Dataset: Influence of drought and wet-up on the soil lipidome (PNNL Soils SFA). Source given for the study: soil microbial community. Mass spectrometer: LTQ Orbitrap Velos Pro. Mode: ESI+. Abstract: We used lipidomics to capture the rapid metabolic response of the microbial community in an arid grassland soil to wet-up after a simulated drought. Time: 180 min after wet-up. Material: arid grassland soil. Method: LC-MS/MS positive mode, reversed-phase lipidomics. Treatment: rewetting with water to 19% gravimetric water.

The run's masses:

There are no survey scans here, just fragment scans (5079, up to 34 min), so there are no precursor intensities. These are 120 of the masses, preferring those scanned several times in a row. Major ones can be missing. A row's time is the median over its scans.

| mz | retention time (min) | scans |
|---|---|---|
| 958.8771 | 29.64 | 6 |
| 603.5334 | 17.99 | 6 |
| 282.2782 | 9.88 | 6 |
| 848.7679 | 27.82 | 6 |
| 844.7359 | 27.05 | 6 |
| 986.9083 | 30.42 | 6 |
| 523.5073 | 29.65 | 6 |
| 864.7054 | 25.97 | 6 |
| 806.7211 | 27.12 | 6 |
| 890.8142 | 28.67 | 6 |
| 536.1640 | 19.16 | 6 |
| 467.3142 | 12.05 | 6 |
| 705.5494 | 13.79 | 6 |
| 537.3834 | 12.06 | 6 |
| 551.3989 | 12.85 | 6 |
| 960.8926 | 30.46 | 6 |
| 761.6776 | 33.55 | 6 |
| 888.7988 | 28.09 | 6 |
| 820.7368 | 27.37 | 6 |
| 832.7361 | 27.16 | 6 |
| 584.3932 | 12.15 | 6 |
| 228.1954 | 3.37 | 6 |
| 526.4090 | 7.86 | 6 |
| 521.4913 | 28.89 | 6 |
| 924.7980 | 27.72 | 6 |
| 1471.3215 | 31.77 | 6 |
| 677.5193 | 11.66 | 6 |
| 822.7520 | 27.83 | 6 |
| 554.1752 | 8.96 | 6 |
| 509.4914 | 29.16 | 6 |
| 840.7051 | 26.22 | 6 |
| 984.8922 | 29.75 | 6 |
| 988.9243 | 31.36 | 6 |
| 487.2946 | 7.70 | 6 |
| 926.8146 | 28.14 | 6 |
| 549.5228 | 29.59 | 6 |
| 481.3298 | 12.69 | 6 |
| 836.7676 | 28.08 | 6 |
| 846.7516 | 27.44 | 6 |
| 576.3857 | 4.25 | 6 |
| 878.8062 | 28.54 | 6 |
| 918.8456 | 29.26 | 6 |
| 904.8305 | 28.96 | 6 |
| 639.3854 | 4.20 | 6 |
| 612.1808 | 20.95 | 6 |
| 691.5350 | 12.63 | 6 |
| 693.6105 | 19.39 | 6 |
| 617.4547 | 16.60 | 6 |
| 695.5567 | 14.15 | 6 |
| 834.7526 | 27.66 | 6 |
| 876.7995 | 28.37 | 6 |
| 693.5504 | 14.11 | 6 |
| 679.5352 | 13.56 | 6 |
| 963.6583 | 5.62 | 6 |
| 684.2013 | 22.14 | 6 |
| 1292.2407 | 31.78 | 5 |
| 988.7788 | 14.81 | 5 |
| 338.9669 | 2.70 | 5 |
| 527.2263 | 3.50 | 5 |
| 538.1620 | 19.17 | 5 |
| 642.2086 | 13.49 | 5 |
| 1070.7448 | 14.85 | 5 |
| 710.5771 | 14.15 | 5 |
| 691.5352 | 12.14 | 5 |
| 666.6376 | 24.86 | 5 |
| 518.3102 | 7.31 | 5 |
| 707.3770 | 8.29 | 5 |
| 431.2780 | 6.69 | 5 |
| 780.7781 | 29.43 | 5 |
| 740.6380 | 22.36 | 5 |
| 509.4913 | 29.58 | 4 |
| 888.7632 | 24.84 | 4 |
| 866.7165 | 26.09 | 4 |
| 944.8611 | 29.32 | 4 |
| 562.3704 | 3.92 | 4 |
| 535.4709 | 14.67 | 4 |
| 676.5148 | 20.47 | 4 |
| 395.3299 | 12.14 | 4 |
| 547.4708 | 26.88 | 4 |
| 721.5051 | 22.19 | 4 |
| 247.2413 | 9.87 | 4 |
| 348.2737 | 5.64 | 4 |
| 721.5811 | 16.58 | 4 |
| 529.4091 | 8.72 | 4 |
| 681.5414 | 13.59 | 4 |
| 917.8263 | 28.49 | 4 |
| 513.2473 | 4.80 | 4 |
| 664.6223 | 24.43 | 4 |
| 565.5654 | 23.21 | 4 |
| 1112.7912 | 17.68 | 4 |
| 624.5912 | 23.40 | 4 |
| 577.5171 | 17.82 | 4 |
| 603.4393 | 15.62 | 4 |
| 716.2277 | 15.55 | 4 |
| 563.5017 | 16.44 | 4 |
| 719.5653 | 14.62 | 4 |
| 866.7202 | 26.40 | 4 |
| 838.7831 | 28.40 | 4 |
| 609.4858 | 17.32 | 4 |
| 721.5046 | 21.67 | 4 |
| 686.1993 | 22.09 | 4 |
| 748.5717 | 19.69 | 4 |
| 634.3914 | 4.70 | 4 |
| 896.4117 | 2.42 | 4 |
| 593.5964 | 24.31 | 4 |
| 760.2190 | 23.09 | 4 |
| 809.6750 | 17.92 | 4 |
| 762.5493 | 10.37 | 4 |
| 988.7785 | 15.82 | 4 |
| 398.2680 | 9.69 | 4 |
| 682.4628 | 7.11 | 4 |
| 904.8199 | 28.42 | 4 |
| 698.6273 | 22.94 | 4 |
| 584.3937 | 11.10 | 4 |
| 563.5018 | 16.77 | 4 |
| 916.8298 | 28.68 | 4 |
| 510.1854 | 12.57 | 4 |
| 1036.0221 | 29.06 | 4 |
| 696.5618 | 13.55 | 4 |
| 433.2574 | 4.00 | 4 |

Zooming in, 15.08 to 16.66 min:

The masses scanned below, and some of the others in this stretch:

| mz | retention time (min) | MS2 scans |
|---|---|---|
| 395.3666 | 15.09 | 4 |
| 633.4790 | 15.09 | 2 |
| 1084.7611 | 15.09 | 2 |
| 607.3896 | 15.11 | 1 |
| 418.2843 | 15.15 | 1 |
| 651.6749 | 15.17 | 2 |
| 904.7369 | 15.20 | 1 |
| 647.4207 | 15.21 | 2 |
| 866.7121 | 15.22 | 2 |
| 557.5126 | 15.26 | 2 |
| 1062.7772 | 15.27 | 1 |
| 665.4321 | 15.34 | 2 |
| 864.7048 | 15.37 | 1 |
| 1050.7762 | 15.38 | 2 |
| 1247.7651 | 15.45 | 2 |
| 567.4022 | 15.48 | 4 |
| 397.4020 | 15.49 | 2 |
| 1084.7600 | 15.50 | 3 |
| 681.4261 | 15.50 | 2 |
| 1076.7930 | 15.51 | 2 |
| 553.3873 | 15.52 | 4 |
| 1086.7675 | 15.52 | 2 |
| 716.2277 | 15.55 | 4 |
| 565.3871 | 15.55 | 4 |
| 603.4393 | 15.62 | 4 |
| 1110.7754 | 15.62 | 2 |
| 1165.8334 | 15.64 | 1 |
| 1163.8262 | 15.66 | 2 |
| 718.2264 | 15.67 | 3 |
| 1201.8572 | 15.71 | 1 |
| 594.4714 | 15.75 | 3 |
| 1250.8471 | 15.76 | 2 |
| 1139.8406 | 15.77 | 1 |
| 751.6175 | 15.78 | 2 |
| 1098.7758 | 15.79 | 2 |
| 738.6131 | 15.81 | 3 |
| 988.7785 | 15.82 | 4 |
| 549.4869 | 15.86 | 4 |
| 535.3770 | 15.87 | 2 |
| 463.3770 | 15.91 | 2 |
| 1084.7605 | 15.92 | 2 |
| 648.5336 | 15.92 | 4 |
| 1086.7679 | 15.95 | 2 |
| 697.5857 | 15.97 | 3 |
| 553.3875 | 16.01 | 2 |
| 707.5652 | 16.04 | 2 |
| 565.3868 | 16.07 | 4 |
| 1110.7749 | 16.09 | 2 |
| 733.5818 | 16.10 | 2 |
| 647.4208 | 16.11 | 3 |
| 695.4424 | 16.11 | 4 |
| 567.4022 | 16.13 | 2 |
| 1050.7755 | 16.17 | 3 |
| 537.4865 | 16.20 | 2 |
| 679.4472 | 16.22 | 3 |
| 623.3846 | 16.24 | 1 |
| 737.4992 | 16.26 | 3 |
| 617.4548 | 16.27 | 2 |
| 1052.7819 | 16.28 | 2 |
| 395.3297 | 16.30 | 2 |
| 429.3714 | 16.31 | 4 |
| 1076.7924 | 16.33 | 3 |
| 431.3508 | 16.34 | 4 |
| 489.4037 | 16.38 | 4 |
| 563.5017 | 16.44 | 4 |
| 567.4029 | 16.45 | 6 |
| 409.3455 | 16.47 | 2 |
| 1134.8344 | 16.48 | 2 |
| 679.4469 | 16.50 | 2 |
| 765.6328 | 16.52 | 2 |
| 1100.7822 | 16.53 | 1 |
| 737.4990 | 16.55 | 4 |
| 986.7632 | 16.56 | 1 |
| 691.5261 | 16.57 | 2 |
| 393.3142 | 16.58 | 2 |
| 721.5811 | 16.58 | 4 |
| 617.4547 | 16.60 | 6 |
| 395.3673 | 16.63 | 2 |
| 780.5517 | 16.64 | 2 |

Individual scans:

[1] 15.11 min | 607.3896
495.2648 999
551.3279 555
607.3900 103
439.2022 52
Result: Ion formula probably C38H56O4P+.
Structure candidates for C38H55O4P [M+H]+, most likely first:
CC(C)(C)c1ccc(OP(=O)(Oc2ccc(C(C)(C)C)cc2C(C)(C)C)Oc2ccc(C(C)(C)C)cc2C(C)(C)C)cc1 (in silico) 14%
none of these 86%
Annotated peaks:
439.2022 = C26H32O4P+ (loss of C12H24)
495.2648 = C30H40O4P+ (loss of C8H16)
551.3279 = C34H48O4P+ (loss of C4H8)
607.3900 = C38H56O4P+ (precursor)

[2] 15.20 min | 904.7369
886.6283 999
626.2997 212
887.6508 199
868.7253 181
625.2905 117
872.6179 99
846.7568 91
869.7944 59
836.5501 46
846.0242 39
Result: Ion formula probably C58H98NO6+. Much of the strong signal is not assigned to this ion.

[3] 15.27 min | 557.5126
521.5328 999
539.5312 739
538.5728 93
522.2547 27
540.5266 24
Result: Ion formula probably C34H69O5+. This scan alone may not settle the call. Much of the strong signal is not assigned to this ion.

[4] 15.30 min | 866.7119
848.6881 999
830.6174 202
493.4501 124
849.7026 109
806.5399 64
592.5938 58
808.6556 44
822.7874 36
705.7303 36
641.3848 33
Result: Ion formula probably C55H94NO6+.

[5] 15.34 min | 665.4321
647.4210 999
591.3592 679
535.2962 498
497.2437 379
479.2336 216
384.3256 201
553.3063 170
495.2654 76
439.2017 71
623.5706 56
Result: Mass differences fit H2O to 647.4210. No formula scored well. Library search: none.

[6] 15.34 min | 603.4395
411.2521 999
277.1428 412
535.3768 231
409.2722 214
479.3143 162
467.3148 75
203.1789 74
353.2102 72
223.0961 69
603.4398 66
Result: Ion formula probably C40H59O4+.
Annotated peaks:
203.1789 = C15H23+
223.0961 = C12H15O4+
277.1428 = C16H21O4+
353.2102 = C23H29O3+
409.2722 = C27H37O3+ (loss of C13H22O)
411.2521 = C26H35O4+ (loss of C14H24)
467.3148 = C30H43O4+ (loss of C10H16)
479.3143 = C31H43O4+ (loss of C9H16)
535.3768 = C35H51O4+ (loss of C5H8)
603.4398 = C40H59O4+ (precursor)

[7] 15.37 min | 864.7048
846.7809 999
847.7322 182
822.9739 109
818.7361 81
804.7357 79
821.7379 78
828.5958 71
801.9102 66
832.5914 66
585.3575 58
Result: Ion formula probably C55H94NO6+. Much of the strong signal is not assigned to this ion.

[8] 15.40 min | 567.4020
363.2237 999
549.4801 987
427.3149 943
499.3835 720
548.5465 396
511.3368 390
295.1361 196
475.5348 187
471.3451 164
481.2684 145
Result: Ion formula C36H55O5+; adduct and structure open. This scan alone may not settle the call. Much of the strong signal is not assigned to this ion.

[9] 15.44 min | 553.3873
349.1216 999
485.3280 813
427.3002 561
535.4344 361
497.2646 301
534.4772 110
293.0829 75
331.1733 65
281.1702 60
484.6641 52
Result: Ion formula probably C35H53O5+. This scan alone may not settle the call. Much of the strong signal is not assigned to this ion.

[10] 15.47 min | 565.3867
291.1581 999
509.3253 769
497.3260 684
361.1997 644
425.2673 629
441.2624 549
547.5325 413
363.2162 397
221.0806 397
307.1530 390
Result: Mass differences fit C4H8 to 509.3253, C5H8 to 497.3260. Ranked ion formulas (unconfirmed): C36H53O5+ 0.89. If C36H53O5+: fragment formulas: 509.3253 C32H45O5+, 497.3260 C31H45O5+, 441.2624 C27H37O5+, 425.2673 C27H37O4+, 363.2162 C21H31O5+, 361.1997 C21H29O5+, 307.1530 C17H23O5+, 291.1581 C17H23O4+, 221.0806 C12H13O4+. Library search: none.

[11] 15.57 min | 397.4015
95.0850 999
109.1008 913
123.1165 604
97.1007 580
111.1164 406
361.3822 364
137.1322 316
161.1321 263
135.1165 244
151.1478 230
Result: C26H53O2+; most likely C26H52O2 as [M+H]+. No structure assigned. Likely class: Fatty Acyls.
Annotated peaks:
95.0850 = C7H11+
97.1007 = C7H13+
109.1008 = C8H13+
111.1164 = C8H15+
123.1165 = C9H15+
135.1165 = C10H15+
137.1322 = C10H17+
151.1478 = C11H19+
361.3822 = C26H49+ (loss of 2 H2O)

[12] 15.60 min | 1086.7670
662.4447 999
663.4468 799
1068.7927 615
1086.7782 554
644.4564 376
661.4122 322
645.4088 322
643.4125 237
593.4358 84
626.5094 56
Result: Ion formula probably C70H104NO8+. This ion alone may not settle the call.
Annotated peaks:
643.4125 = C45H55O3+
644.4564 = C46H60O2+•
661.4122 = C44H55NO4+•
662.4447 = C49H58O+•
663.4468 = C41H61NO6+•
1086.7782 = C70H104NO8+ (precursor)

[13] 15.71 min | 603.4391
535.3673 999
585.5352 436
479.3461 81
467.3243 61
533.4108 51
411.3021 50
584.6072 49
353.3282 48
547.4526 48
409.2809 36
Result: Ion formula probably C40H59O4+. This scan alone may not settle the call. Much of the strong signal is not assigned to this ion.

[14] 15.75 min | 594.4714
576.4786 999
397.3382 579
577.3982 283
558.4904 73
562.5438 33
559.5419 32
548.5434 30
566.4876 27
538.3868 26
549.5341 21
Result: Ion formula probably C35H64NO6+. This scan alone may not settle the call.

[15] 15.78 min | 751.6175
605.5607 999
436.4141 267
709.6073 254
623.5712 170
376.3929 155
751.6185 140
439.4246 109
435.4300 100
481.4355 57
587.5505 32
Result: Mass differences fit C2H2O to 709.6073, C6H10O4 to 605.5607. Ranked ion formulas (unconfirmed): C44H83N2O7+ 0.41. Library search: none.

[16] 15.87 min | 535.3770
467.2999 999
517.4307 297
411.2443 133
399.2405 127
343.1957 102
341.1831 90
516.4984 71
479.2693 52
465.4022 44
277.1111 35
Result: Ion formula probably C35H51O4+. This scan alone may not settle the call. Much of the strong signal is not assigned to this ion.

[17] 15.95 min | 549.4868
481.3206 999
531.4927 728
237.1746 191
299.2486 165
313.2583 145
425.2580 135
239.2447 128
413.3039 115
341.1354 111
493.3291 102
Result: Ion formula C35H65O4+; adduct and structure open. This scan alone may not settle the call. Much of the strong signal is not assigned to this ion.

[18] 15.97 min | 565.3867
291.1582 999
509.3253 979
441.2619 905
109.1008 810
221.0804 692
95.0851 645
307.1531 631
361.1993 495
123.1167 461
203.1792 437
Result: C36H53O5+; most likely C36H52O5 as [M+H]+. No structure assigned. Likely class: Prenol lipids.
Structure candidates for C36H52O5 [M+H]+, most likely first:
CCC(C)C(=O)C12C(=O)C3=C(OC(C)(C)C4OC34)C(CC=C(C)C)(CC(CC=C(C)C)C1(C)CCC=C(C)C)C2=O (in silico) 11%
C=C(C)C=CCC1(C)C(CC=C(C)C)CC2(CC=C(C)C)C(=O)C3=C(OC(C(C)(C)O)C3)C1(C(=O)C(C)CC)C2=O (in silico) 3%
none of these 86%
Annotated peaks:
95.0851 = C7H11+
109.1008 = C8H13+
123.1167 = C9H15+
203.1792 = C15H23+
221.0804 = C12H13O4+
291.1582 = C17H23O4+
307.1531 = C17H23O5+
361.1993 = C21H29O5+
441.2619 = C27H37O5+ (loss of C9H16)
509.3253 = C32H45O5+ (loss of C4H8)

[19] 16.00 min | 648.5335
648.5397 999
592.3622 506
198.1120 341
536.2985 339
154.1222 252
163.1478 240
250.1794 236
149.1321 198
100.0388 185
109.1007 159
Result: By mass alone: 163.1478 C12H19+, 154.1222 C9H16NO+, 149.1321 C11H17+, 109.1007 C8H13+, 100.0388 C4H6NO2+. No formula scored well. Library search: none.

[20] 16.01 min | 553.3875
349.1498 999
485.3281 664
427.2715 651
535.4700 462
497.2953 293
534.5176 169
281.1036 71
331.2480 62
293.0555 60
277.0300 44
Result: Ion formula probably C35H53O5+. This scan alone may not settle the call. Much of the strong signal is not assigned to this ion.

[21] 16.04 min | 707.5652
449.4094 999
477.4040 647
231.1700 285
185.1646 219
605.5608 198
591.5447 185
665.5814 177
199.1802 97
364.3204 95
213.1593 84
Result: Ranked ion formulas (unconfirmed): C40H75N4O6+ 0.10. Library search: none.

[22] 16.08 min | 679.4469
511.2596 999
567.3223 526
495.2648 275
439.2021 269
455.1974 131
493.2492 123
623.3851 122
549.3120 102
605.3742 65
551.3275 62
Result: Ion formula probably C42H64O5P+.
Structure candidates for C42H63O5P [M+H]+, most likely first:
CC(C)(C)c1ccc(OP(=O)(Oc2ccc(C(C)(C)C)cc2C(C)(C)C)Oc2ccc(C(C)(C)CO)cc2C(C)(C)C)c(C(C)(C)C)c1 (in silico) 14%
none of these 86%
Annotated peaks:
439.2021 = C26H32O4P+
455.1974 = C26H32O5P+
493.2492 = C30H38O4P+ (loss of C12H26O)
495.2648 = C30H40O4P+ (loss of C12H24O)
511.2596 = C30H40O5P+ (loss of C12H24)
549.3120 = C34H46O4P+ (loss of C8H18O)
551.3275 = C34H48O4P+ (loss of C8H16O)
567.3223 = C34H48O5P+ (loss of C8H16)
605.3742 = C38H54O4P+ (loss of C4H10O)
623.3851 = C38H56O5P+ (loss of C4H8)

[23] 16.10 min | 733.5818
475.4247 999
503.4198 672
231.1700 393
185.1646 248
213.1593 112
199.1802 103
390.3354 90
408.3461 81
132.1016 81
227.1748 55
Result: By mass alone: 132.1016 C6H14NO2+. Ranked ion formulas (unconfirmed): C40H82N2O7P+ 0.31; C42H77N4O6+ 0.15. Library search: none.

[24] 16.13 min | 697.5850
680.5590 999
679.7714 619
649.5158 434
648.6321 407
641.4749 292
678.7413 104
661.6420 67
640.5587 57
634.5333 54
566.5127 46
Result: Likely inorganic or metal-containing ion.

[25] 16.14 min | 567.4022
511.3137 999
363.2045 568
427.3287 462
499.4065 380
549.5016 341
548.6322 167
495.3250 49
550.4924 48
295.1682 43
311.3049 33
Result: Ion formula probably C36H55O5+. This scan alone may not settle the call. Much of the strong signal is not assigned to this ion.

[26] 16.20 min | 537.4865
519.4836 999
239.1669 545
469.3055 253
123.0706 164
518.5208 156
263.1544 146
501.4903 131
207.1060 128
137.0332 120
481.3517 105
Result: Ion formula probably C34H65O4+.

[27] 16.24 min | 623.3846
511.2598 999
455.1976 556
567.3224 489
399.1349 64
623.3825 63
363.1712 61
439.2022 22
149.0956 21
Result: Mass differences fit C4H8 to 567.3224. Ranked ion formulas (unconfirmed): C38H56O5P+ 0.29. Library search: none.

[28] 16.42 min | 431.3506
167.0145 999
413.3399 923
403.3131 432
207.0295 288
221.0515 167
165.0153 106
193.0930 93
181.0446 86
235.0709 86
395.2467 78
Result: Ion formula probably C28H47O3+. Much of the strong signal is not assigned to this ion.

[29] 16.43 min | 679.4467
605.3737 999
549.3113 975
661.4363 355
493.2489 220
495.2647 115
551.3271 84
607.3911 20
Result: Mass differences fit H2O to 661.4363. Ranked ion formulas (unconfirmed): C42H64O5P+ 0.54; C32H63N4O11+ 0.19. The first would be C42H63O5P as [M+H]+. If C42H64O5P+: assigned product ions: 661.4363 C42H62O4P+, 605.3737 C38H54O4P+, 551.3271 C34H48O4P+, 549.3113 C34H46O4P+, 495.2647 C30H40O4P+, 493.2489 C30H38O4P+. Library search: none.

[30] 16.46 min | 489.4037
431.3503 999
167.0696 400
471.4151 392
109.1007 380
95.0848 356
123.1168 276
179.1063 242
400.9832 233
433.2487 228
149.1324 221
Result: Ion formula probably C30H53N2O3+. This scan alone may not settle the call.
Annotated peaks:
95.0848 = C7H11+
109.1007 = C8H13+
123.1168 = C9H15+
149.1324 = C11H17+
167.0696 = C9H11O3+
179.1063 = C11H15O2+
431.3503 = C28H47O3+ (loss of C2H6N2)

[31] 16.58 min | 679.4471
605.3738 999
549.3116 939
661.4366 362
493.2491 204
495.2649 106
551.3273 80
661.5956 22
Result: Mass differences fit H2O to 661.4366. Ranked ion formulas (unconfirmed): C32H63N4O11+ 0.11. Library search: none.

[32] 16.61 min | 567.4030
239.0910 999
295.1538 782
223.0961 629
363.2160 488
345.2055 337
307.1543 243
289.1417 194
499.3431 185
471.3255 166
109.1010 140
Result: Tentatively Furoadhyperforin B, CCC(C)C(=O)C12C(=O)C3=C(OC(C(C)(C)O)C3)C(CC=C(C)C)(CC(CC=C(C)C)C1(C)CCC=C(C)C)C2=O or a related isomer (C36H54O5, [M+H]+). Likely class: Prenol lipids.
Annotated peaks:
109.1010 = C8H13+
223.0961 = C12H15O4+
239.0910 = C12H15O5+
289.1417 = C17H21O4+
295.1538 = C16H23O5+
307.1543 = C17H23O5+
345.2055 = C21H29O4+
363.2160 = C21H31O5+
471.3255 = C33H43O2+

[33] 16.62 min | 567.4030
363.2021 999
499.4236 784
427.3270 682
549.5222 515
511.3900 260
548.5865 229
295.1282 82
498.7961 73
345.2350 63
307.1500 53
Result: Ion formula C36H55O5+; adduct and structure open. This scan alone may not settle the call. Much of the strong signal is not assigned to this ion.

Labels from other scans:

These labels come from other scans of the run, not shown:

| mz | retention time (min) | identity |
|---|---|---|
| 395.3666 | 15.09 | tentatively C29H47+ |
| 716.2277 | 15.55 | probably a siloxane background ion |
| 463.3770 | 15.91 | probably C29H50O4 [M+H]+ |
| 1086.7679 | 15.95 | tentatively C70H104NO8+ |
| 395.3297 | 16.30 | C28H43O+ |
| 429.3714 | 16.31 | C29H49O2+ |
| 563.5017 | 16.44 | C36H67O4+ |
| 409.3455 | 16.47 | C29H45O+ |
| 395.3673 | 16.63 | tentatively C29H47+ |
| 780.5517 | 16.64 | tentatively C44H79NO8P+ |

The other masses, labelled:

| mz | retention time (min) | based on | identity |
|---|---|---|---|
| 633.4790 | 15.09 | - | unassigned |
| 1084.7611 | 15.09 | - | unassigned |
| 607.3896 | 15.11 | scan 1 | tentatively C38H56O4P+ |
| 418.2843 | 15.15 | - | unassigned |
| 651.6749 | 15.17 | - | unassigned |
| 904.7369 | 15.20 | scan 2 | tentatively C58H98NO6+ (the spectrum may be mixed) |
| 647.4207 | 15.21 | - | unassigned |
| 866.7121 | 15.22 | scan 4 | perhaps an isotope peak of C55H94NO6+ |
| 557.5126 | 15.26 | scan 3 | tentatively C34H69O5+ (the spectrum may be mixed) |
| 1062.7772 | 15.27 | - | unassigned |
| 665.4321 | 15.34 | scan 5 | unassigned |
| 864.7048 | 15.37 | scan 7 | tentatively C55H94NO6+ (the spectrum may be mixed) |
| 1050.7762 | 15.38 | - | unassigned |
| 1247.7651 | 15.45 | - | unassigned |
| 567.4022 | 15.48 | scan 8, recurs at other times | probably C36H55O5+ (the spectrum may be mixed) (perhaps background, or a peak's tail) |
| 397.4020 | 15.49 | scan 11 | probably C26H52O2 [M+H]+ |
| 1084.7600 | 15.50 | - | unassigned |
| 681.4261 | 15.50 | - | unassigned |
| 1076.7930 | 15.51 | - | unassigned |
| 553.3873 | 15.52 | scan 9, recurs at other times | tentatively C35H53O5+ (the spectrum may be mixed) (perhaps background, or a peak's tail) |
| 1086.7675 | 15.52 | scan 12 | tentatively C70H104NO8+ |
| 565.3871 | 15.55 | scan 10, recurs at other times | unassigned (perhaps background, or a peak's tail) |
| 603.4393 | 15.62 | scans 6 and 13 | tentatively C40H59O4+ |
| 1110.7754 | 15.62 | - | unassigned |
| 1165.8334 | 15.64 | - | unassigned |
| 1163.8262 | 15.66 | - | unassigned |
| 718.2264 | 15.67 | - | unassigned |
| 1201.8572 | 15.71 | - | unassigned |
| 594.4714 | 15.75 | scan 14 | tentatively C35H64NO6+ |
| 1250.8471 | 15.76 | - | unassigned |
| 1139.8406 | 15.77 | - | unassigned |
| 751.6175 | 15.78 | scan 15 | unassigned |
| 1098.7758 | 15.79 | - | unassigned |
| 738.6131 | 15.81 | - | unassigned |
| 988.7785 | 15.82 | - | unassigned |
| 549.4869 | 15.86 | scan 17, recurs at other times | probably C35H65O4+ (the spectrum may be mixed) (perhaps background, or a peak's tail) |
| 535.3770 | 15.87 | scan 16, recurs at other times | tentatively C35H51O4+ (the spectrum may be mixed) (perhaps background, or a peak's tail) |
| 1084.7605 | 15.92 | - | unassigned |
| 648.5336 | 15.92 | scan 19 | unassigned |
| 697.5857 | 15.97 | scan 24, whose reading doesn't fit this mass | unassigned |
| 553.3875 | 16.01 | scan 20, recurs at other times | tentatively C35H53O5+ (the spectrum may be mixed) (perhaps background, or a peak's tail) |
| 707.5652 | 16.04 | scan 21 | unassigned |
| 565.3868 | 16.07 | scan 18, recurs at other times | probably C36H52O5 [M+H]+ (perhaps background, or a peak's tail) |
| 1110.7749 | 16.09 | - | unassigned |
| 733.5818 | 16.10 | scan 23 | unassigned |
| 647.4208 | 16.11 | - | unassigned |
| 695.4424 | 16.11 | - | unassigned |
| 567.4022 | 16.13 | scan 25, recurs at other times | tentatively C36H55O5+ (the spectrum may be mixed) (perhaps background, or a peak's tail) |
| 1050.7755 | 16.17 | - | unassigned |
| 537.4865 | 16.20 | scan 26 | tentatively C34H65O4+ |
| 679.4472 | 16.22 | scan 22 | tentatively C42H64O5P+ |
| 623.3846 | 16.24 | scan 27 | unassigned |
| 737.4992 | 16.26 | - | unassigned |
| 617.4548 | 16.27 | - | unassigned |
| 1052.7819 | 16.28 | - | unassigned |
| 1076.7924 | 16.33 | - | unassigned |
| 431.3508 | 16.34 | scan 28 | tentatively C28H47O3+ (the spectrum may be mixed) |
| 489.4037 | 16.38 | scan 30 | tentatively C30H53N2O3+ |
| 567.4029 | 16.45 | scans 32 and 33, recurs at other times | tentatively Furoadhyperforin B or an isomer, C36H54O5 [M+H]+ (perhaps background, or a peak's tail) |
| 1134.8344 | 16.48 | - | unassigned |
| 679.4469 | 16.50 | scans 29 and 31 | unassigned |
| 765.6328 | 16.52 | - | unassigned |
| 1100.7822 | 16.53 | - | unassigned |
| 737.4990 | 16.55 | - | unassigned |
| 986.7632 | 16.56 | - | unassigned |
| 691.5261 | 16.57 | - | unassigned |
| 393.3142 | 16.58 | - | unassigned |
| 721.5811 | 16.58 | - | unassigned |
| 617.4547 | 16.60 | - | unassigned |